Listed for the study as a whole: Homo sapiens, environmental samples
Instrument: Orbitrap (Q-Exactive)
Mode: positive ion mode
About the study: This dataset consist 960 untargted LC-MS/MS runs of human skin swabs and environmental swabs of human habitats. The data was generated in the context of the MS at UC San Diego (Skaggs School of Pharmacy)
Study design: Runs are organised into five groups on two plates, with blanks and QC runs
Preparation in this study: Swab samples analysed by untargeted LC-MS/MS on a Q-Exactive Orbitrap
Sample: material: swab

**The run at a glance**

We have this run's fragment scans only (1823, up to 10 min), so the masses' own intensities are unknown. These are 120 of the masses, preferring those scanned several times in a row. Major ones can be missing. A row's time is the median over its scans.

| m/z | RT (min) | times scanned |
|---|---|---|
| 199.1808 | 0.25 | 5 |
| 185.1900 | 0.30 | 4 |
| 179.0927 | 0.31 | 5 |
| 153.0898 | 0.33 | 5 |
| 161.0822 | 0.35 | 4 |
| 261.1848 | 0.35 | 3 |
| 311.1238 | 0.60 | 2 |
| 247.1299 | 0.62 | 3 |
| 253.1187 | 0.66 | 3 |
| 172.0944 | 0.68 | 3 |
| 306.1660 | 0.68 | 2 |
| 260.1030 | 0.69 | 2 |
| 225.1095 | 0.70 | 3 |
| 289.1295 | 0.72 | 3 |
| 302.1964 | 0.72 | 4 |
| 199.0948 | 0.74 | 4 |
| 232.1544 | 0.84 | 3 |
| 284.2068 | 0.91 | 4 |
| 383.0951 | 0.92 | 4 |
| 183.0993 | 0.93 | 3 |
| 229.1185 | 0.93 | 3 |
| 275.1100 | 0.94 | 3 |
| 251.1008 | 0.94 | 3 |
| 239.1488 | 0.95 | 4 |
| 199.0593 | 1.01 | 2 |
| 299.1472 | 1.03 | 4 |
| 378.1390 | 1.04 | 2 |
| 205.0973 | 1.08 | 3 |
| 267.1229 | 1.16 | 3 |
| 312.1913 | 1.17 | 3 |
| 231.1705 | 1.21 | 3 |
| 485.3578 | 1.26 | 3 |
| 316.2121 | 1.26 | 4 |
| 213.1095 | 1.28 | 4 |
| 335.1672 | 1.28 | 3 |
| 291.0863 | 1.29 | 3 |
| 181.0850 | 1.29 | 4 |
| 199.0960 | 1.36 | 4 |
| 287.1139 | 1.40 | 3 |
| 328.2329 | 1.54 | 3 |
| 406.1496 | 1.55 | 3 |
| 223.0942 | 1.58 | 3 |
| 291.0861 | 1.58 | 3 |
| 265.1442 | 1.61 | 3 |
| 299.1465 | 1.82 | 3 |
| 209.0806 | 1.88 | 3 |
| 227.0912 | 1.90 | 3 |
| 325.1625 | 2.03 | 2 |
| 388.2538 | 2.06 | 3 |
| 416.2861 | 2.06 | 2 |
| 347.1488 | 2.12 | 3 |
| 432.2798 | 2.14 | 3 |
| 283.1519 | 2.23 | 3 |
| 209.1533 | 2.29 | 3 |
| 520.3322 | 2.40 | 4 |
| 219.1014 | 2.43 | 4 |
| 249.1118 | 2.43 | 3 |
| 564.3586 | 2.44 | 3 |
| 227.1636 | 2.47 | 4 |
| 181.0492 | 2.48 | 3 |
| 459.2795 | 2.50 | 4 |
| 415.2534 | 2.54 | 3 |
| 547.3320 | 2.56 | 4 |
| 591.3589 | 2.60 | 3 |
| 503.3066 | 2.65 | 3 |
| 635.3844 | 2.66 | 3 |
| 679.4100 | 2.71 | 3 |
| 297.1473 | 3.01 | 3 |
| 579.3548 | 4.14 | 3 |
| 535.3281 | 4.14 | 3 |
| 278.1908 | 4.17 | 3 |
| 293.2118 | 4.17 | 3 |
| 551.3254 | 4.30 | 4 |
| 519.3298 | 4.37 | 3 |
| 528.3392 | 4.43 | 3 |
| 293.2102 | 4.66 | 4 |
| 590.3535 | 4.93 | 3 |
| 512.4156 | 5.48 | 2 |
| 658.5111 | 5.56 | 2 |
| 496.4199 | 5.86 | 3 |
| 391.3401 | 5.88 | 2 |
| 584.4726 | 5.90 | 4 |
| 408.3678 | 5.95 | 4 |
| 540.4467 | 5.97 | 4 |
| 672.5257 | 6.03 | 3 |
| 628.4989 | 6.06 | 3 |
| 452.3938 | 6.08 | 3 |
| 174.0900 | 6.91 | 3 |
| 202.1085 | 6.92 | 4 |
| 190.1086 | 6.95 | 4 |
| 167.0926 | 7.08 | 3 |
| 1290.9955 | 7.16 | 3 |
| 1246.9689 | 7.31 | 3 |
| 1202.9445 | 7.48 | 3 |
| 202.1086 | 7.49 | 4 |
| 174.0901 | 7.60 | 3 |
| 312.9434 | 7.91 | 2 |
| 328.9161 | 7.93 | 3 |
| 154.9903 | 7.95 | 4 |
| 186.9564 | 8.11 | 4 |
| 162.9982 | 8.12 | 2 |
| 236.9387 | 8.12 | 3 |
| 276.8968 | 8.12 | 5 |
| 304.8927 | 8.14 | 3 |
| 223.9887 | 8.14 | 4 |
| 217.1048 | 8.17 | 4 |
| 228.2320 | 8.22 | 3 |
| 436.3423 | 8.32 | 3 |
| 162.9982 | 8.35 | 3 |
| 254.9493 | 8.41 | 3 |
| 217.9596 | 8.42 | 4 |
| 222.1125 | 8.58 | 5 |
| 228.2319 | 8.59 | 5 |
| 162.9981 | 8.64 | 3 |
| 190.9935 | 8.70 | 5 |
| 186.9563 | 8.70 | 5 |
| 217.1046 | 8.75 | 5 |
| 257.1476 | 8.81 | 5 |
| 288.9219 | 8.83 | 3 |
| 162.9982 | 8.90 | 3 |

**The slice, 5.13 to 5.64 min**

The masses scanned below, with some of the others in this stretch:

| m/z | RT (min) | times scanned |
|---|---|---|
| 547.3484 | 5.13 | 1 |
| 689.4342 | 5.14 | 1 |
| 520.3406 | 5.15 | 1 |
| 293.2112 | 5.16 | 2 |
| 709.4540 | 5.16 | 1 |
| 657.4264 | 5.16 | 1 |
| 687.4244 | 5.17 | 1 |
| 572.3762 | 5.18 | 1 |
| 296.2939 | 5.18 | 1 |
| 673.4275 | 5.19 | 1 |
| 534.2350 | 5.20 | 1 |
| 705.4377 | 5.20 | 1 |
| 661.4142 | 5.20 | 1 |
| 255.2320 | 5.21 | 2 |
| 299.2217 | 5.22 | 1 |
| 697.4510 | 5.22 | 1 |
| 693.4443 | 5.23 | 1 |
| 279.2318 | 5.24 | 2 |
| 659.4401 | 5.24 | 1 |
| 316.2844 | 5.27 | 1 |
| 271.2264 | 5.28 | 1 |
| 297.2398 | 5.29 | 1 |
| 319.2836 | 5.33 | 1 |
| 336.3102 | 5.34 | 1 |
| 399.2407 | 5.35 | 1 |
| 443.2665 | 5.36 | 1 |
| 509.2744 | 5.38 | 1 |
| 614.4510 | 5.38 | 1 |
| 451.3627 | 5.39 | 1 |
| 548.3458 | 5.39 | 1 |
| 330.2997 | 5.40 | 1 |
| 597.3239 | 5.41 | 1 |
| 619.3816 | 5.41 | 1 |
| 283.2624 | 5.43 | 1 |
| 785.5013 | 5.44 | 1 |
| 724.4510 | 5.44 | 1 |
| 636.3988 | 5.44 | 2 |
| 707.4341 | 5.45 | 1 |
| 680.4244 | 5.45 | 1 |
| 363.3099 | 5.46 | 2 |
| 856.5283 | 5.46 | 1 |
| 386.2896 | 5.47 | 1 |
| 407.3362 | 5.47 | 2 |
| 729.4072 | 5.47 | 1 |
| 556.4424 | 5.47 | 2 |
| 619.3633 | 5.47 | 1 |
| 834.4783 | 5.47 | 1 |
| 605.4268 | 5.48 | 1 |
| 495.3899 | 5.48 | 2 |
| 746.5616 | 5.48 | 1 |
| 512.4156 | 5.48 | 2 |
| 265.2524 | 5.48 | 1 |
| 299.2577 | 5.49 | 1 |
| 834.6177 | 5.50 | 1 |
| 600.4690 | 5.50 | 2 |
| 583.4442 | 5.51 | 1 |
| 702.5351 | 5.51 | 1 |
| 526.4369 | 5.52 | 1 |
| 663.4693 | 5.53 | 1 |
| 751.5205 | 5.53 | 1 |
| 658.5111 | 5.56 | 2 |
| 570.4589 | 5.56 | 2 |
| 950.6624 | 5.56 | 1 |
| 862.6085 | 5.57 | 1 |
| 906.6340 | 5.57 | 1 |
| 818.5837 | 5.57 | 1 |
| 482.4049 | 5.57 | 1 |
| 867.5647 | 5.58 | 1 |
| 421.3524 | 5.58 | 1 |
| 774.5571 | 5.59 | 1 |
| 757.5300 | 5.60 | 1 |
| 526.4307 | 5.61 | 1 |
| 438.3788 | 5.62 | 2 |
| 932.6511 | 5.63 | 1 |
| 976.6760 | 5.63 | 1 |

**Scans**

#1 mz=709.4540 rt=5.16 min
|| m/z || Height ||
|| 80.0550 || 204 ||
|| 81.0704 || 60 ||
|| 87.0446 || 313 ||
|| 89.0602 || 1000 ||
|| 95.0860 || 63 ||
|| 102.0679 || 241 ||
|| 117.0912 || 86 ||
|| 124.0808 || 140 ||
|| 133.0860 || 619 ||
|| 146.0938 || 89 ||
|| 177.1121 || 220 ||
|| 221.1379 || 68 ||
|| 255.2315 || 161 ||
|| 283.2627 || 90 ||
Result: By mass alone: 95.0860 C7H11+, 89.0602 C4H9O2+, 87.0446 C4H7O2+, 81.0704 C6H9+. Possible markers: 89.0602 (polyethylene glycol unit).

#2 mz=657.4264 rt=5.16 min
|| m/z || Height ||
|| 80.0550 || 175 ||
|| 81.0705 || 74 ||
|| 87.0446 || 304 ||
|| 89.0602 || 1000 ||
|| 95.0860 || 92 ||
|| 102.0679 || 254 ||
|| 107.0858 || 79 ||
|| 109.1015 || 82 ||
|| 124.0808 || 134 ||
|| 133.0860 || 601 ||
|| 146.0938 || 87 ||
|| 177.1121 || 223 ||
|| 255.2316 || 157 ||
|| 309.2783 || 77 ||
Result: By mass alone: 109.1015 C8H13+, 107.0858 C8H11+, 95.0860 C7H11+, 89.0602 C4H9O2+, 87.0446 C4H7O2+. Possible markers: 89.0602 (polyethylene glycol unit).

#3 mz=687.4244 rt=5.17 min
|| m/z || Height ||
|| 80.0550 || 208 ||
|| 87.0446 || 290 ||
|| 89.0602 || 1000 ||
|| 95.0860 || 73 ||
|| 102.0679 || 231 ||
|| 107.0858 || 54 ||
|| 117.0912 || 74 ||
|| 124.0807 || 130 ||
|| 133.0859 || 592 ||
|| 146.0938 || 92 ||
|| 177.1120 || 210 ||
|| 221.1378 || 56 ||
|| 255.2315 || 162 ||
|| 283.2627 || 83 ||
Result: By mass alone: 107.0858 C8H11+, 95.0860 C7H11+, 89.0602 C4H9O2+, 87.0446 C4H7O2+. Possible markers: 89.0602 (polyethylene glycol unit).

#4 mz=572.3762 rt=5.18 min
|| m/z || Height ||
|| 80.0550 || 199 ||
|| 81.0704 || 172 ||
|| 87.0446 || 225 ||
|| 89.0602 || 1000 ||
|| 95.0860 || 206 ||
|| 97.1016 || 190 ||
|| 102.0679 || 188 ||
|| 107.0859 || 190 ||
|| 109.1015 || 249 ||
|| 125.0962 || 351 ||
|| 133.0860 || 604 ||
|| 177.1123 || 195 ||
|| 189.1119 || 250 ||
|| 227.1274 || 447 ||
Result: By mass alone: 109.1015 C8H13+, 107.0859 C8H11+, 95.0860 C7H11+, 89.0602 C4H9O2+, 87.0446 C4H7O2+. Possible markers: 89.0602 (polyethylene glycol unit). Ranked ion formulas (unconfirmed): C30H54NO9+ 0.17.

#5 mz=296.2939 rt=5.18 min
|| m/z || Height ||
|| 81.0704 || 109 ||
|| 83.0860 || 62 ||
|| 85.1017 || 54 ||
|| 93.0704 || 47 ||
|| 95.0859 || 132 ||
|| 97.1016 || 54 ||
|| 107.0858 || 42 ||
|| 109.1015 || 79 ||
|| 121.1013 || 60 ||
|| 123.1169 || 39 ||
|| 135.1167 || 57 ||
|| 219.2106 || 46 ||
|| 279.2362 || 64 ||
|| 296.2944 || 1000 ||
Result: Ion formula probably C19H38NO+. A better scan would help confirm this. Estimated probability 0.74.

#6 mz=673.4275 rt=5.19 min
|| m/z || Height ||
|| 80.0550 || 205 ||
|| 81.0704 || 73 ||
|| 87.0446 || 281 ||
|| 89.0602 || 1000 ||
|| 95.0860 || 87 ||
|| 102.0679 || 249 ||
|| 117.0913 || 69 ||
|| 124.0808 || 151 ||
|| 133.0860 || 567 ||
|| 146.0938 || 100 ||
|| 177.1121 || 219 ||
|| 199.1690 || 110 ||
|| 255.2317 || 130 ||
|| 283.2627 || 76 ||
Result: By mass alone: 95.0860 C7H11+, 89.0602 C4H9O2+, 87.0446 C4H7O2+, 81.0704 C6H9+. Possible markers: 89.0602 (polyethylene glycol unit). Ranked ion formulas (unconfirmed): C39H61O9+ 0.11.

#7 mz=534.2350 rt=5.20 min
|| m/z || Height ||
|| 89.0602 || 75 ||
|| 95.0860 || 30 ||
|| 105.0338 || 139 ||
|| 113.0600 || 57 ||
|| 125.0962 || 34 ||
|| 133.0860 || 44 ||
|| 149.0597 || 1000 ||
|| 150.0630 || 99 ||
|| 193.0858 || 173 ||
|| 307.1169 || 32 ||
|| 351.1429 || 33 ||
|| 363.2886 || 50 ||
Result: Likely formula C27H32O10 ([M+NH4]+, ion C27H36NO10+). Estimated probability 0.90.
Candidates for C27H32O10 [M+NH4]+, with the chance of each: O=C(CCCC(=O)OCCOCCOC(=O)c1ccccc1)OCCOCCOC(=O)c1ccccc1 (in silico) 0.17; CC(CC(=O)OCCOCCOC(=O)c1ccccc1)C(=O)OCCOCCOC(=O)c1ccccc1 (in silico) 0.03; something else 0.80

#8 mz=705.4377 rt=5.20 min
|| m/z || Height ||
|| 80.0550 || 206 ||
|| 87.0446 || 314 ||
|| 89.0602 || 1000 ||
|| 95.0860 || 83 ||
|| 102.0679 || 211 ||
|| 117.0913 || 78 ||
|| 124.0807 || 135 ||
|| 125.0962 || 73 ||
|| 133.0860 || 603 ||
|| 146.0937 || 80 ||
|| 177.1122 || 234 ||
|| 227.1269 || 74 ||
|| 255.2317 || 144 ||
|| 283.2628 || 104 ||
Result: By mass alone: 117.0913 C6H13O2+, 95.0860 C7H11+, 89.0602 C4H9O2+, 87.0446 C4H7O2+. Possible markers: 89.0602 (polyethylene glycol unit).

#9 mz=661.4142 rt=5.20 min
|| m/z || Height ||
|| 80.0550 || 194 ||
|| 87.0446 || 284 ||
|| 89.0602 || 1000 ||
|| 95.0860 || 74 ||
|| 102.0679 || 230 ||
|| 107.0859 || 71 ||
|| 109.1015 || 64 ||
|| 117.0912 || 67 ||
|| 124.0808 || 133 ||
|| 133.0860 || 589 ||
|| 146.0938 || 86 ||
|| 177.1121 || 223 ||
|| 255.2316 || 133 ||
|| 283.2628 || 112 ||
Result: By mass alone: 109.1015 C8H13+, 107.0859 C8H11+, 95.0860 C7H11+, 89.0602 C4H9O2+, 87.0446 C4H7O2+. Possible markers: 89.0602 (polyethylene glycol unit). Ranked ion formulas (unconfirmed): C34H61O12+ 0.36.

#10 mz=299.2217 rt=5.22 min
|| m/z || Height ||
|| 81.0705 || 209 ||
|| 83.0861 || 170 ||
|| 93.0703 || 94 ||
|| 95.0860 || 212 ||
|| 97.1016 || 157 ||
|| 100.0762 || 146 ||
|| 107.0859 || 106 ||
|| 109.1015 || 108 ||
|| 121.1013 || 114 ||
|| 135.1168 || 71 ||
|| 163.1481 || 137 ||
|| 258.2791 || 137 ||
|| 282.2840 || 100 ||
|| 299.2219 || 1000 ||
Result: The ion is C17H31O4+. Estimated probability 0.96.

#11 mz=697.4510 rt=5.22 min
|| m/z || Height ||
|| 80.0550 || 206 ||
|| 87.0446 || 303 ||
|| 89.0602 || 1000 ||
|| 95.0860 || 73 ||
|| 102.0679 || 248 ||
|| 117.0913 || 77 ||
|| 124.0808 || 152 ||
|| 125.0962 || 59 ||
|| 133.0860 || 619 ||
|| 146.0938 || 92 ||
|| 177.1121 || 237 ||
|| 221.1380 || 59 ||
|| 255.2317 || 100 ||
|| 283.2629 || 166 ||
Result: By mass alone: 117.0913 C6H13O2+, 95.0860 C7H11+, 89.0602 C4H9O2+, 87.0446 C4H7O2+. Possible markers: 89.0602 (polyethylene glycol unit). Ranked ion formulas (unconfirmed): C38H65O11+ 0.45.

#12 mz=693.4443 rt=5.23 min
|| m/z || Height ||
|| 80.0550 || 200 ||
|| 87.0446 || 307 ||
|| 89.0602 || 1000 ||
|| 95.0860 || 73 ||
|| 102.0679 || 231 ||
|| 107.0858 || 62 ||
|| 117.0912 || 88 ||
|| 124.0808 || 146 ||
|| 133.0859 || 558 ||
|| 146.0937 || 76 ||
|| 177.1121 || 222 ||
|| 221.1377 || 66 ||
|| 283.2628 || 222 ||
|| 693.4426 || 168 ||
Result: By mass alone: 107.0858 C8H11+, 95.0860 C7H11+, 89.0602 C4H9O2+, 87.0446 C4H7O2+. Possible markers: 89.0602 (polyethylene glycol unit).

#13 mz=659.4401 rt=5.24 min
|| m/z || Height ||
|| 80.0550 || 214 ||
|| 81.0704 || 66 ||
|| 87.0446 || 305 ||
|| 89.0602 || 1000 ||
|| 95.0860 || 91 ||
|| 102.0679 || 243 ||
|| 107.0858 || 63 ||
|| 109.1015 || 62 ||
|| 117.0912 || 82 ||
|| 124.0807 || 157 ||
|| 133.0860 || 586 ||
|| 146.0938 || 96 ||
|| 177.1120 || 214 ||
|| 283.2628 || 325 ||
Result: By mass alone: 107.0858 C8H11+, 95.0860 C7H11+, 89.0602 C4H9O2+, 87.0446 C4H7O2+, 81.0704 C6H9+. Possible markers: 89.0602 (polyethylene glycol unit).

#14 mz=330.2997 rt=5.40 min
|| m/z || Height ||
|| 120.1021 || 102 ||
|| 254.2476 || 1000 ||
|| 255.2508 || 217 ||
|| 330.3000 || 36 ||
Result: Likely formula C19H39NO3 ([M+H]+, ion C19H40NO3+). Estimated probability 0.99.

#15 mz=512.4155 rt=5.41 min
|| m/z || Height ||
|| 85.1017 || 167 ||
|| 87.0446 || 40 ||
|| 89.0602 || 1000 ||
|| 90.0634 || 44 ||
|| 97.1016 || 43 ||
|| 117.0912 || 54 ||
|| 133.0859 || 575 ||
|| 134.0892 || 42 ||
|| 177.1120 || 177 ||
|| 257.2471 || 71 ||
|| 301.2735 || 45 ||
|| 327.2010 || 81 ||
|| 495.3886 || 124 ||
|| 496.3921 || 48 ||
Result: Losses from the precursor: NH3 to 495.3886. Assigned product ions: 495.3886 C26H55O8+, 177.1120 C8H17O4+, 89.0602 C4H9O2+, 85.1017 C6H13+. [M+NH4]+ of C26H54O8; probably Dodecylheptaglycol, CCCCCCCCCCCCOCCOCCOCCOCCOCCOCCOCCO or a near isomer. Estimated probability 0.70.

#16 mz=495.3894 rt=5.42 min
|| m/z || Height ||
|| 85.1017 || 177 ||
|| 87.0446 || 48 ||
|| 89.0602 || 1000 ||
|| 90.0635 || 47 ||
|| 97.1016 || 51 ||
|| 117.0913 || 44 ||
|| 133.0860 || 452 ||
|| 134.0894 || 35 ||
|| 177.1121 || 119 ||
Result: Elutes with scan 15, and the two masses fit one molecule, C26H54O8, as [M+NH4]+ there and [M+H]+ here. So this ion is probably C26H55O8+.

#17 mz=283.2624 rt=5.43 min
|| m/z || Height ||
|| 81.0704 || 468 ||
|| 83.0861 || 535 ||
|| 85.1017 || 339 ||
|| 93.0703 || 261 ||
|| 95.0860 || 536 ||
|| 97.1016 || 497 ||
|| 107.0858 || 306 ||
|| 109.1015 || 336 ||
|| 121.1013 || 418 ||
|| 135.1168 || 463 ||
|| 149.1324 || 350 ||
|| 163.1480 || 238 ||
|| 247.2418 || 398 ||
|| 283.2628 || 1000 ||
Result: [M+H]+ of C18H34O2. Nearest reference: FA 18:1; the fit is partial.

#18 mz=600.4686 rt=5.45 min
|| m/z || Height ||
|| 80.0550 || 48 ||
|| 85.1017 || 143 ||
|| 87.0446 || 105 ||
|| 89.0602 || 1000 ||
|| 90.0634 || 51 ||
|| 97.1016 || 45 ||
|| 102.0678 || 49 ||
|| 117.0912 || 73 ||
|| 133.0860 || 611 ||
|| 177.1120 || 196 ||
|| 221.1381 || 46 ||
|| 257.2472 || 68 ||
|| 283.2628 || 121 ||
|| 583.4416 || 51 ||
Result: Fragments: 177.1120 C8H17O4+, 89.0602 C4H9O2+, 85.1017 C6H13+. The ion is C30H66NO10+. Estimated probability 1.00. Likely class: Organooxygen compounds.

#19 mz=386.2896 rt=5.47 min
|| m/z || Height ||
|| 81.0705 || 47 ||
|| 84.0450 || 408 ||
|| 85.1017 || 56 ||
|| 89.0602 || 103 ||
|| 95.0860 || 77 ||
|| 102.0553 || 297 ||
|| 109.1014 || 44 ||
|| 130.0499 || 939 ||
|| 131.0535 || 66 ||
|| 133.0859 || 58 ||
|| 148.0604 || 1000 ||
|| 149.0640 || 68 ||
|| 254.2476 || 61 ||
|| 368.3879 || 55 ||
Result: Fragment formulas: 148.0604 C5H10NO4+, 130.0499 C5H8NO3+, 102.0553 C4H8NO2+, 95.0860 C7H11+, 85.1017 C6H13+, 84.0450 C4H6NO+. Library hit: CCCCCCCCCCCCCCCC(=O)NC(CCC(=O)O)C(=O)O; C21H39NO5; [M+H]+. The spectrum does not place double bonds or branches.

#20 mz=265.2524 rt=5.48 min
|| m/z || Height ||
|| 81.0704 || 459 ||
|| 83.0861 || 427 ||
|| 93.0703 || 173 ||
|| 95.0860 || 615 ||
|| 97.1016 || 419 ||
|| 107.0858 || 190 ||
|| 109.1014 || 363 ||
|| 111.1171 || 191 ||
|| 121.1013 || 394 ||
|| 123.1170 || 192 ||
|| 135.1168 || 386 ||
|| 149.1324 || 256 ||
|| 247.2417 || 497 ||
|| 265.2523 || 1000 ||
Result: Elutes with scan 17, and the two masses fit one molecule, C18H34O2, as [M+H]+ there and [M+H-H2O]+ here. So this ion is probably C18H33O+.

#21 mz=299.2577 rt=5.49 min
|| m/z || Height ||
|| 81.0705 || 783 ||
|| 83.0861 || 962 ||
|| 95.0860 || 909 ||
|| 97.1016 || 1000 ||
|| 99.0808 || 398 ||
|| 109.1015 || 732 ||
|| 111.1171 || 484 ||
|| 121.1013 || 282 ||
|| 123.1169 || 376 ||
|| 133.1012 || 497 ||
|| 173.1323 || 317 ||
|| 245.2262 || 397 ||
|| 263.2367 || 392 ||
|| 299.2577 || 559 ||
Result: The ion is C18H35O3+. Estimated probability 1.00.

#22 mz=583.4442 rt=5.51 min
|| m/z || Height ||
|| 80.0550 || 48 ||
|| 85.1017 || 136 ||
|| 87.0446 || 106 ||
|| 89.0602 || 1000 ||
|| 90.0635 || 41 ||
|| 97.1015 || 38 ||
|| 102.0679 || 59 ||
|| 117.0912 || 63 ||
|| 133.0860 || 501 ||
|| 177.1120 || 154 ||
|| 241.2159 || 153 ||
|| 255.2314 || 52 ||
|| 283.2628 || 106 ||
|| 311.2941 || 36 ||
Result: Peaks explained: 241.2159 C15H29O2+, 177.1120 C8H17O4+, 89.0602 C4H9O2+. [M+H]+ of C30H62O10; probably Polidocanol, CCCCCCCCCCCCOCCOCCOCCOCCOCCOCCOCCOCCOCCO or a near isomer. Estimated probability 0.80.

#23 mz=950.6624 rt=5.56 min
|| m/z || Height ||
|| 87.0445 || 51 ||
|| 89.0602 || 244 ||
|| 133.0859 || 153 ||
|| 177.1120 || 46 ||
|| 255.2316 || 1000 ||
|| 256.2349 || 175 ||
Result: [M+NH4]+ of C46H92O18; probably CCCCCCCCCCCCCC(=O)OCCOCCOCCOCCOCCOCCOCCOCCOCCOCCOCCOCCOCCOCCOCCOCCO or a near isomer. Estimated probability 0.75.

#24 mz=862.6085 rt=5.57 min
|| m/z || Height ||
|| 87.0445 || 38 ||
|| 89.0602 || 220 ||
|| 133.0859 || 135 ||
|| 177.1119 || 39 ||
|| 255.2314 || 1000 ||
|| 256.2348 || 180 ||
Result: Fragments: 255.2314 C16H31O2+, 89.0602 C4H9O2+. [M+NH4]+ of C42H84O16; probably CCCCCCCCCCCCCC(=O)OCCOCCOCCOCCOCCOCCOCCOCCOCCOCCOCCOCCOCCOCCO or a near isomer. Estimated probability 0.78.

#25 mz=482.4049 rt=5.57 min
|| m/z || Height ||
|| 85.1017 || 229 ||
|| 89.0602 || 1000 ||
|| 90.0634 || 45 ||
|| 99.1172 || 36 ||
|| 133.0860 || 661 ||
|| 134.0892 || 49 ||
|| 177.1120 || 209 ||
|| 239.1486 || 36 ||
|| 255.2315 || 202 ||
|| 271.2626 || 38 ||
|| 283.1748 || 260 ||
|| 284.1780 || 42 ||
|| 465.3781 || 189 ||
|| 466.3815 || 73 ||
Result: Assigned product ions: 465.3781 C25H53O7+, 283.1748 C12H27O7+, 255.2315 C16H31O2+, 85.1017 C6H13+. Likely formula C25H52O7 ([M+NH4]+, ion C25H56NO7+). Estimated probability 0.99.

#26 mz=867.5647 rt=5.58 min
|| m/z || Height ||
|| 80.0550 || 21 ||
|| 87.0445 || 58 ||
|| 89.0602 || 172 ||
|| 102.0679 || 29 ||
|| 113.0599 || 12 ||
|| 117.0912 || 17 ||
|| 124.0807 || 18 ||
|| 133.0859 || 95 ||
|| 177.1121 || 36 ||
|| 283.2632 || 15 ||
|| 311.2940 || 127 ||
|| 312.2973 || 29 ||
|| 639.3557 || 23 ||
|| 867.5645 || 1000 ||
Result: Appears at about the same time as scan 24, and the two masses fit one molecule, C42H84O16, as [M+NH4]+ there and [M+Na]+ here. [M+Na]+ of C42H84O16; probably CCCCCCCCCCCCCC(=O)OCCOCCOCCOCCOCCOCCOCCOCCOCCOCCOCCOCCOCCOCCO or a near isomer. This ion alone may not settle the call. Estimated probability 0.73.

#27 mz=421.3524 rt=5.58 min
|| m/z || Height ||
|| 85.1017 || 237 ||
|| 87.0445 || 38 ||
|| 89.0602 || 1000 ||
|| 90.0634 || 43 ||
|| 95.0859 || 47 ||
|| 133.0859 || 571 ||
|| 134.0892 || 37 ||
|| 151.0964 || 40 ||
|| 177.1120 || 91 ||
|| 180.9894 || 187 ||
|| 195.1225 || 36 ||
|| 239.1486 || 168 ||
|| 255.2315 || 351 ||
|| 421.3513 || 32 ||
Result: Fragment formulas: 239.1486 C10H23O6+, 95.0859 C7H11+, 85.1017 C6H13+. Likely formula C23H48O6 ([M+H]+, ion C23H49O6+). Estimated probability 0.98.

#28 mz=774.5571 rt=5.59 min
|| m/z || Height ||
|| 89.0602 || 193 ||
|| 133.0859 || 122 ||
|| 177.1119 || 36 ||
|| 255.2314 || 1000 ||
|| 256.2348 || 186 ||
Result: [M+NH4]+ of C38H76O14; probably CCCCCCCCCCCCCC(=O)OCCOCCOCCOCCOCCOCCOCCOCCOCCOCCOCCOCCO or a near isomer. Estimated probability 0.71.

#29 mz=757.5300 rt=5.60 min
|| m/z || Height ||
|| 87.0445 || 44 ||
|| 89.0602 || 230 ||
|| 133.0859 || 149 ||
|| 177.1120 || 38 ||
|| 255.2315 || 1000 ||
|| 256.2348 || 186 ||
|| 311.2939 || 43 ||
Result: Elutes with scan 28, and together they fit one molecule, C38H76O14, as [M+NH4]+ there and [M+H]+ here. [M+H]+ of C38H76O14; probably CCCCCCCCCCCCCC(=O)OCCOCCOCCOCCOCCOCCOCCOCCOCCOCCOCCOCCO or a near isomer. Estimated probability 0.73.

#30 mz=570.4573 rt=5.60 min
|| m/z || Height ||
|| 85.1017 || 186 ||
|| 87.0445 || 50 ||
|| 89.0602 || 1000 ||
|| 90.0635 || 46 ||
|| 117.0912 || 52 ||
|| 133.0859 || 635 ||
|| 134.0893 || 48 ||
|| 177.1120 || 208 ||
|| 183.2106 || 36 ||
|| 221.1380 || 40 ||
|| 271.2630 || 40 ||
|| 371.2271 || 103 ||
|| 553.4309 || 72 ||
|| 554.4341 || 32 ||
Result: Level 3: related to the [M+NH4]+ ion of Polidocanol, CCCCCCCCCCCCOCCOCCOCCOCCOCCOCCOCCOCCOCCO, with -CH2O (-30.0106 Da). (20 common, 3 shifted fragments) Formula C29H60O9, [M+NH4]+. The link is tentative.

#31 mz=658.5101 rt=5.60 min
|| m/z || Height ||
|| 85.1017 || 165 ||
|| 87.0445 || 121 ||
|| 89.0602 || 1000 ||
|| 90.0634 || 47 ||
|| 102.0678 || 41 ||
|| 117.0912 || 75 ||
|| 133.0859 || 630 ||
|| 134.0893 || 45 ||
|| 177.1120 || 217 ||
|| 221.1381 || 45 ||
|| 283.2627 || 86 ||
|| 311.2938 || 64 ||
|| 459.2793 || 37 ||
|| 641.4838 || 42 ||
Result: Peaks explained: 177.1120 C8H17O4+, 89.0602 C4H9O2+, 85.1017 C6H13+. Tentatively C13-Alcohol-10-ethoxylate, CCCCCCCCCCCCCOCCOCCOCCOCCOCCOCCOCCOCCOCCOCCO or a related isomer (C33H68O11, [M+NH4]+). Estimated probability 0.52. Likely class: Organooxygen compounds.
Candidates for C33H68O11 [M+NH4]+, with the chance of each: C13-Alcohol-10-ethoxylate, CCCCCCCCCCCCCOCCOCCOCCOCCOCCOCCOCCOCCOCCOCCO 0.41; CC(C)CCCCCCCCCCOCCOCCOCCOCCOCCOCCOCCOCCOCCOCCO 0.05; something else 0.54

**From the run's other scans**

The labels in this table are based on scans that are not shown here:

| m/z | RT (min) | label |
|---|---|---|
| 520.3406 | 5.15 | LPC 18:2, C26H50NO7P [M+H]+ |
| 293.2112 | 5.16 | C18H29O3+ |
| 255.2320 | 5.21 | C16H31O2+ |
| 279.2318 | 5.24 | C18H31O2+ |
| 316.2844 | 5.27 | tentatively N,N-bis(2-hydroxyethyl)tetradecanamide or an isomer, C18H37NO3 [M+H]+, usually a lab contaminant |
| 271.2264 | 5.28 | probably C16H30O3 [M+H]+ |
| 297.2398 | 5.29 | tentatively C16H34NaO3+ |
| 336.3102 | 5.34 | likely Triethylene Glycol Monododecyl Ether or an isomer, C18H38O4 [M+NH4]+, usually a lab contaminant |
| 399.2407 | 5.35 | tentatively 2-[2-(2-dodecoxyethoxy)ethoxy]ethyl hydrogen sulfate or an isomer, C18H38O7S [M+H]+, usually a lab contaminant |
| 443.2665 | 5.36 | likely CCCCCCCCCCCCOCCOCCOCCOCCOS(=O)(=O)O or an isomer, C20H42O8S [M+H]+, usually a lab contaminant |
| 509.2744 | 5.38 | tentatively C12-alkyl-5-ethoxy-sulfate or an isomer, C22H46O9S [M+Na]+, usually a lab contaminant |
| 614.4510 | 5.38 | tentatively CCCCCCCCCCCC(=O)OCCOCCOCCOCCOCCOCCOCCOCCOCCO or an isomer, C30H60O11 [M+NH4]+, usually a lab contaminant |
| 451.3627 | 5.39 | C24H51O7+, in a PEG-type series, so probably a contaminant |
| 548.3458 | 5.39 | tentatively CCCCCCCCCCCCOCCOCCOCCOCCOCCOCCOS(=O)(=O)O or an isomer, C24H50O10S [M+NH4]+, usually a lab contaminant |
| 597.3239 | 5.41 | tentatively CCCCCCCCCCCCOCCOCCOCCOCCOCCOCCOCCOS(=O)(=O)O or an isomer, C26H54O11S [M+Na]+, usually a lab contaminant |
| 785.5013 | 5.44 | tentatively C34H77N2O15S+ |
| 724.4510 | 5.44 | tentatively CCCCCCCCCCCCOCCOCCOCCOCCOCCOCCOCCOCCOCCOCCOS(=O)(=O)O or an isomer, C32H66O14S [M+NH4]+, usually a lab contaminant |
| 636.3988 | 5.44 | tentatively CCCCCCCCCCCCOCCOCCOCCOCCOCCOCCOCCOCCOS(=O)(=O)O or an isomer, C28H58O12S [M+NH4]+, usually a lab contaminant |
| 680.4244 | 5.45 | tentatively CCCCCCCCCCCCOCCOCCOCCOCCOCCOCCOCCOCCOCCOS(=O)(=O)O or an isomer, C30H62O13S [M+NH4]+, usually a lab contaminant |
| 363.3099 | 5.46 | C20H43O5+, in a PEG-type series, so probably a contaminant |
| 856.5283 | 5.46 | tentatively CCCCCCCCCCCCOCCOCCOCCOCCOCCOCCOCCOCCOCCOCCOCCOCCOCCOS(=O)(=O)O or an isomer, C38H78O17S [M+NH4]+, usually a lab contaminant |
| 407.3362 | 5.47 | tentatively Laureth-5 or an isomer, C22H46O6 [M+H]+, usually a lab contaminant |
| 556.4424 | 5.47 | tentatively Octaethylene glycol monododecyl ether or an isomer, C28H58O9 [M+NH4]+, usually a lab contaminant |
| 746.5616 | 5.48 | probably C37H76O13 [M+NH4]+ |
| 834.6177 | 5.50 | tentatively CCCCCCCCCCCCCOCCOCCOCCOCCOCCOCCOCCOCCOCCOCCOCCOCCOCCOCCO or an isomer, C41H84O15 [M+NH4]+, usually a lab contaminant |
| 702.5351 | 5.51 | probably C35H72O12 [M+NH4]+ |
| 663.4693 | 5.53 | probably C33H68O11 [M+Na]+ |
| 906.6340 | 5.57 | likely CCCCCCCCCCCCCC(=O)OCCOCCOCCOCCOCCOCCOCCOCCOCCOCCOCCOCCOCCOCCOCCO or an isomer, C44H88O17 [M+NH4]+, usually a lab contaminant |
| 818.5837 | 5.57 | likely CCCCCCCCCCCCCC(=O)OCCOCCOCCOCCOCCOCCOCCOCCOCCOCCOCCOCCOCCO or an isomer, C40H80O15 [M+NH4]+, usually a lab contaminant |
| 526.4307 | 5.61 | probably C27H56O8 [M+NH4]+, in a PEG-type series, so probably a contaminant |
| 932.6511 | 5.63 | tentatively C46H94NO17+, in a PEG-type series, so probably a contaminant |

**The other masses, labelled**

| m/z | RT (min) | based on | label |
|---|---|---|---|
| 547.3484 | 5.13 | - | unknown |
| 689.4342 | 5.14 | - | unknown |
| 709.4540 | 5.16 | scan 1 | unknown |
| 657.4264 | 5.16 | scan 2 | unknown |
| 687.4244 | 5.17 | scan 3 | unknown |
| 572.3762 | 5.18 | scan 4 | unknown |
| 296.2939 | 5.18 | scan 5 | tentatively C19H38NO+ |
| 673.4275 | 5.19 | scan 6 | unknown |
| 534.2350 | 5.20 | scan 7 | probably C27H32O10 [M+NH4]+ |
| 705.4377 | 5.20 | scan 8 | unknown |
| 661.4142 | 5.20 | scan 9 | unknown |
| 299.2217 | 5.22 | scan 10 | C17H31O4+ |
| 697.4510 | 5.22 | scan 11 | unknown |
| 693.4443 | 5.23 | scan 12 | unknown |
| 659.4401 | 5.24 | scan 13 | unknown |
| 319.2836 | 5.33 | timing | probably [M+H]+ of the molecule that gives 336.3102 (likely Triethylene Glycol Monododecyl Ether or an isomer), usually a lab contaminant |
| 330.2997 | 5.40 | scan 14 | probably C19H39NO3 [M+H]+ |
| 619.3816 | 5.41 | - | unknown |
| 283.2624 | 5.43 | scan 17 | tentatively FA 18:1 or an isomer, C18H34O2 [M+H]+ |
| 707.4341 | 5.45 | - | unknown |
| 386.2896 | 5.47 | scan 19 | putatively CCCCCCCCCCCCCCCC(=O)NC(CCC(=O)O)C(=O)O or an isomer, C21H39NO5 [M+H]+ |
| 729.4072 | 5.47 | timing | probably [M+Na]+ of the molecule that gives 724.4510 (C32H66O14S), usually a lab contaminant |
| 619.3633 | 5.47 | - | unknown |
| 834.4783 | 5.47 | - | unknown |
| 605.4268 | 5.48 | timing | probably [M+Na]+ of the molecule that gives 583.4442 (likely Polidocanol or an isomer), usually a lab contaminant |
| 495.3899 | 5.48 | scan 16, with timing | probably [M+H]+ of the molecule that gives 512.4156 (likely Dodecylheptaglycol or an isomer), usually a lab contaminant |
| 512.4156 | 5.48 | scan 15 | likely Dodecylheptaglycol or an isomer, C26H54O8 [M+NH4]+, usually a lab contaminant |
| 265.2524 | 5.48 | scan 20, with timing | probably [M+H-H2O]+ of the molecule that gives 283.2624 (tentatively FA 18:1 or an isomer) |
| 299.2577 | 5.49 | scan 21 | C18H35O3+ |
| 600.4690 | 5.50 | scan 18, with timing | probably [M+NH4]+ of the molecule that gives 583.4442 (likely Polidocanol or an isomer), usually a lab contaminant |
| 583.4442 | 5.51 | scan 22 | likely Polidocanol or an isomer, C30H62O10 [M+H]+, usually a lab contaminant |
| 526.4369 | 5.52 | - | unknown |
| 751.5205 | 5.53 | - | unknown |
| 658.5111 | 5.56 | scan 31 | tentatively C13-Alcohol-10-ethoxylate or an isomer, C33H68O11 [M+NH4]+, usually a lab contaminant |
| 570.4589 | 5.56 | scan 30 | probably C29H60O9 [M+NH4]+, in a PEG-type series, so probably a contaminant |
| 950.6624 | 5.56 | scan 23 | likely CCCCCCCCCCCCCC(=O)OCCOCCOCCOCCOCCOCCOCCOCCOCCOCCOCCOCCOCCOCCOCCOCCO or an isomer, C46H92O18 [M+NH4]+, usually a lab contaminant |
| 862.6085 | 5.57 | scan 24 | likely CCCCCCCCCCCCCC(=O)OCCOCCOCCOCCOCCOCCOCCOCCOCCOCCOCCOCCOCCOCCO or an isomer, C42H84O16 [M+NH4]+, usually a lab contaminant |
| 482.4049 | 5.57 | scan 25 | probably C25H52O7 [M+NH4]+, in a PEG-type series, so probably a contaminant |
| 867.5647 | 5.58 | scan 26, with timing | probably [M+Na]+ of the molecule that gives 862.6085 (C42H84O16), usually a lab contaminant |
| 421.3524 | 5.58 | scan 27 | probably C23H48O6 [M+H]+ |
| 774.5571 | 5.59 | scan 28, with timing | probably [M+NH4]+ of the molecule that gives 757.5300 (C38H76O14), usually a lab contaminant |
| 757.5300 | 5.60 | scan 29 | likely CCCCCCCCCCCCCC(=O)OCCOCCOCCOCCOCCOCCOCCOCCOCCOCCOCCOCCO or an isomer, C38H76O14 [M+H]+, usually a lab contaminant |
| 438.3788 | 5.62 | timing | probably [M+NH4]+ of the molecule that gives 421.3524 (C23H48O6) |
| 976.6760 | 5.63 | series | likely an ethoxylated polymer, one of a series with steps of C2H4O |

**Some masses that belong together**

- At 5.34 min, 2 masses probably come from one molecule, likely Triethylene Glycol Monododecyl Ether or an isomer (C18H38O4), usually a lab contaminant: 336.3102 [M+NH4]+ and 319.2836 [M+H]+.
- At 5.43 min, 2 masses probably come from one molecule, tentatively FA 18:1 or an isomer (C18H34O2): 283.2624 [M+H]+ and 265.2524 [M+H-H2O]+.
- At 5.44 min, 2 masses probably come from one molecule, tentatively CCCCCCCCCCCCOCCOCCOCCOCCOCCOCCOCCOCCOCCOCCOS(=O)(=O)O or an isomer (C32H66O14S), usually a lab contaminant: 724.4510 [M+NH4]+ and 729.4072 [M+Na]+.
- At 5.48 min, 2 masses probably come from one molecule, likely Dodecylheptaglycol or an isomer (C26H54O8), usually a lab contaminant: 512.4156 [M+NH4]+ and 495.3899 [M+H]+.
- At 5.51 min, 3 masses probably come from one molecule, likely Polidocanol or an isomer (C30H62O10), usually a lab contaminant: 583.4442 [M+H]+, 605.4268 [M+Na]+ and 600.4690 [M+NH4]+.
- At 5.57 min, 2 masses probably come from one molecule, likely CCCCCCCCCCCCCC(=O)OCCOCCOCCOCCOCCOCCOCCOCCOCCOCCOCCOCCOCCOCCO or an isomer (C42H84O16), usually a lab contaminant: 862.6085 [M+NH4]+ and 867.5647 [M+Na]+.
- At 5.58 min, 2 masses probably come from one molecule, C23H48O6: 421.3524 [M+H]+ and 438.3788 [M+NH4]+.
- At 5.60 min, 2 masses probably come from one molecule, likely CCCCCCCCCCCCCC(=O)OCCOCCOCCOCCOCCOCCOCCOCCOCCOCCOCCOCCO or an isomer (C38H76O14), usually a lab contaminant: 757.5300 [M+H]+ and 774.5571 [M+NH4]+.